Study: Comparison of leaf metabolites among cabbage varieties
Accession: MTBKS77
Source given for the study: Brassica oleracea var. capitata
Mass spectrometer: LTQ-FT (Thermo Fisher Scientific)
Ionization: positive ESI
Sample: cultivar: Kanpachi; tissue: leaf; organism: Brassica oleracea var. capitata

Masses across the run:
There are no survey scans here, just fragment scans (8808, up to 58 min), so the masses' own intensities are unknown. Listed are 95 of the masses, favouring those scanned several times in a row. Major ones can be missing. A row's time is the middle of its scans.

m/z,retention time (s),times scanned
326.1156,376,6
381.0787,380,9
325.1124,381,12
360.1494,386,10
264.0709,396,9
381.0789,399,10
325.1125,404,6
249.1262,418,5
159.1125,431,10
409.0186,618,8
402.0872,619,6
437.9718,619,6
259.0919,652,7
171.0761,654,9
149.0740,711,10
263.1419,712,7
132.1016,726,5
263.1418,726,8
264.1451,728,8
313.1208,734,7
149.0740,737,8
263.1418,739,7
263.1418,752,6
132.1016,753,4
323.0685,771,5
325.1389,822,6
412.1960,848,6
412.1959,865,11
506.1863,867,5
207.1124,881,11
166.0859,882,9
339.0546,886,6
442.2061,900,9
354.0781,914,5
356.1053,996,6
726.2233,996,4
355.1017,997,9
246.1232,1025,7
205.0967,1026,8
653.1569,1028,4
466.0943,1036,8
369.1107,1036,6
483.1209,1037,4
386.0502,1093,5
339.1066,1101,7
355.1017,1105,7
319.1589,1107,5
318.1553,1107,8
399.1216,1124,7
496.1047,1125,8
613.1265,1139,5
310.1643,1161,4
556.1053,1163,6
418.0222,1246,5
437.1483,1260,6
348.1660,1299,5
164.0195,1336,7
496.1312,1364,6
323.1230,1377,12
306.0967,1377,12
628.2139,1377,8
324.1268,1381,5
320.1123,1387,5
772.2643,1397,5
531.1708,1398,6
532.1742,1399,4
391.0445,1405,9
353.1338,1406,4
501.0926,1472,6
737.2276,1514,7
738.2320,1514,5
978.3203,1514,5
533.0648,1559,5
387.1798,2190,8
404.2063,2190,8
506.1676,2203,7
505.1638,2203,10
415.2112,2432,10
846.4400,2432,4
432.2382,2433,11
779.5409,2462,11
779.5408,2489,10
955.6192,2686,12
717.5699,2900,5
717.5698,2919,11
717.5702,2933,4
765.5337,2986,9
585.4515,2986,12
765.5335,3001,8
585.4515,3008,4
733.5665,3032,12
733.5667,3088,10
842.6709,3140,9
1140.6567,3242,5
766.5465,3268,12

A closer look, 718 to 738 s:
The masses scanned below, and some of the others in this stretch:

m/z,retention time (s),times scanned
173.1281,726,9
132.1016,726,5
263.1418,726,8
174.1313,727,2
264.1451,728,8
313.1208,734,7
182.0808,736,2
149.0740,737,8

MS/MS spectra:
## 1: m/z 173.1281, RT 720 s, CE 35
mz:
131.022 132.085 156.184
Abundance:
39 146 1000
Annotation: Composition C8H17N2O2+; not identified further. A better scan would help confirm this. Much of the strong signal is not assigned to this ion.

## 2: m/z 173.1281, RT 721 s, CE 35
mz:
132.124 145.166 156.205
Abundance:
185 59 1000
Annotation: Composition C8H17N2O2+; not identified further. A better scan would help confirm this. Much of the strong signal is not assigned to this ion.

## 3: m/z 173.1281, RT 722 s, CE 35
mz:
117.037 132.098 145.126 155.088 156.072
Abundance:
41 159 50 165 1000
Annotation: Best ion formula, uncertain: C8H17N2O2+. Another ion of the same compound would help confirm this. Much of the strong signal is not assigned to this ion.

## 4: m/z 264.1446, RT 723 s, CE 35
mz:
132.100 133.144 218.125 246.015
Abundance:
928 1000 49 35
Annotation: Best ion formula, uncertain: C11H22NO6+. A better scan would help confirm this. Much of the strong signal is not assigned to this ion.

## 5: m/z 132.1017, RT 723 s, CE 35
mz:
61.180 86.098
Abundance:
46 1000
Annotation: Best ion formula, uncertain: C6H14NO2+. A better scan would help confirm this. The spectrum may be mixed.

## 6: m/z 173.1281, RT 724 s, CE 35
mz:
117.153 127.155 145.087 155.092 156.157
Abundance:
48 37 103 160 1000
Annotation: Best ion formula, uncertain: C8H17N2O2+. Another ion of the same compound would help confirm this. Much of the strong signal is not assigned to this ion.

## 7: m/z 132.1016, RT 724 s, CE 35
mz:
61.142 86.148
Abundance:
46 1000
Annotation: Best ion formula, uncertain: C6H14NO2+. A better scan would help confirm this. Much of the strong signal is not assigned to this ion.

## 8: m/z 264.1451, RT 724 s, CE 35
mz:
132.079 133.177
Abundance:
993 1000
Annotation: Best ion formula, uncertain: C11H22NO6+. A better scan would help confirm this. Much of the strong signal is not assigned to this ion.

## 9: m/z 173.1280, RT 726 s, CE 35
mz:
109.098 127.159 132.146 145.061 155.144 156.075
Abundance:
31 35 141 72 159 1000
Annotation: Best ion formula, uncertain: C8H17N2O2+. Another ion of the same compound would help confirm this. Much of the strong signal is not assigned to this ion.

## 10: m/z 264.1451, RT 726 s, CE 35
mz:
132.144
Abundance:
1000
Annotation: Best ion formula, uncertain: C11H22NO6+. A better scan would help confirm this. Much of the strong signal is not assigned to this ion.

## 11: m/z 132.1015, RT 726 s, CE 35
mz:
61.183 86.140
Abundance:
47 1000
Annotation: Best ion formula, uncertain: C6H14NO2+. A better scan would help confirm this. Much of the strong signal is not assigned to this ion.

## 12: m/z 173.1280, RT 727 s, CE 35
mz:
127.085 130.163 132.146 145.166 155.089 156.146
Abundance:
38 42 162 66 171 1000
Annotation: Best ion formula, uncertain: C8H17N2O2+. Another ion of the same compound would help confirm this. Much of the strong signal is not assigned to this ion.

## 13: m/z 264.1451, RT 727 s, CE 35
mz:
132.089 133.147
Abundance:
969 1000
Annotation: Best ion formula, uncertain: C11H22NO6+. A better scan would help confirm this. Much of the strong signal is not assigned to this ion.

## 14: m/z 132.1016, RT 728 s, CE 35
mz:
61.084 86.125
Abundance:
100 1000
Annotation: Best ion formula, uncertain: C6H14NO2+. A better scan would help confirm this. Much of the strong signal is not assigned to this ion.

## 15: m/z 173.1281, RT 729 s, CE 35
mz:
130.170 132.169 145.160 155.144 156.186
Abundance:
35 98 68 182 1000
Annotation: Best ion formula, uncertain: C8H17N2O2+. Another ion of the same compound would help confirm this. Much of the strong signal is not assigned to this ion.

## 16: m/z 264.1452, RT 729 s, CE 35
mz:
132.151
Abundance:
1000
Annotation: Best ion formula, uncertain: C11H22NO6+. A better scan would help confirm this. Much of the strong signal is not assigned to this ion.

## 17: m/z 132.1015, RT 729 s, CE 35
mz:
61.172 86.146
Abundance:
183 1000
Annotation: Best ion formula, uncertain: C6H14NO2+. A better scan would help confirm this. Much of the strong signal is not assigned to this ion.

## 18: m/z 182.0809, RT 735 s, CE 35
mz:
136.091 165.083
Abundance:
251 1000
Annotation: Best ion formula, uncertain: C9H12NO3+. A better scan would help confirm this. Much of the strong signal is not assigned to this ion.

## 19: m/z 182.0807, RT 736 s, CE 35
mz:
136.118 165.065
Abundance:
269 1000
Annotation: Composition C9H12NO3+; not identified further. A better scan would help confirm this. Much of the strong signal is not assigned to this ion.

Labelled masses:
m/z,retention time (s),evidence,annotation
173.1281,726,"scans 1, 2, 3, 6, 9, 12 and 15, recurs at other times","probably C8H17N2O2+ (the spectrum may be mixed) (perhaps background, or a peak's tail)"
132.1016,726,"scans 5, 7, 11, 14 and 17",tentatively C6H14NO2+ (the spectrum may be mixed)
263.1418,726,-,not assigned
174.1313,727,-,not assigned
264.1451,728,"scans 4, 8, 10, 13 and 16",tentatively C11H22NO6+ (the spectrum may be mixed)
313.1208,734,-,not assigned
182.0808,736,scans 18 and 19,tentatively C9H12NO3+ (the spectrum may be mixed)
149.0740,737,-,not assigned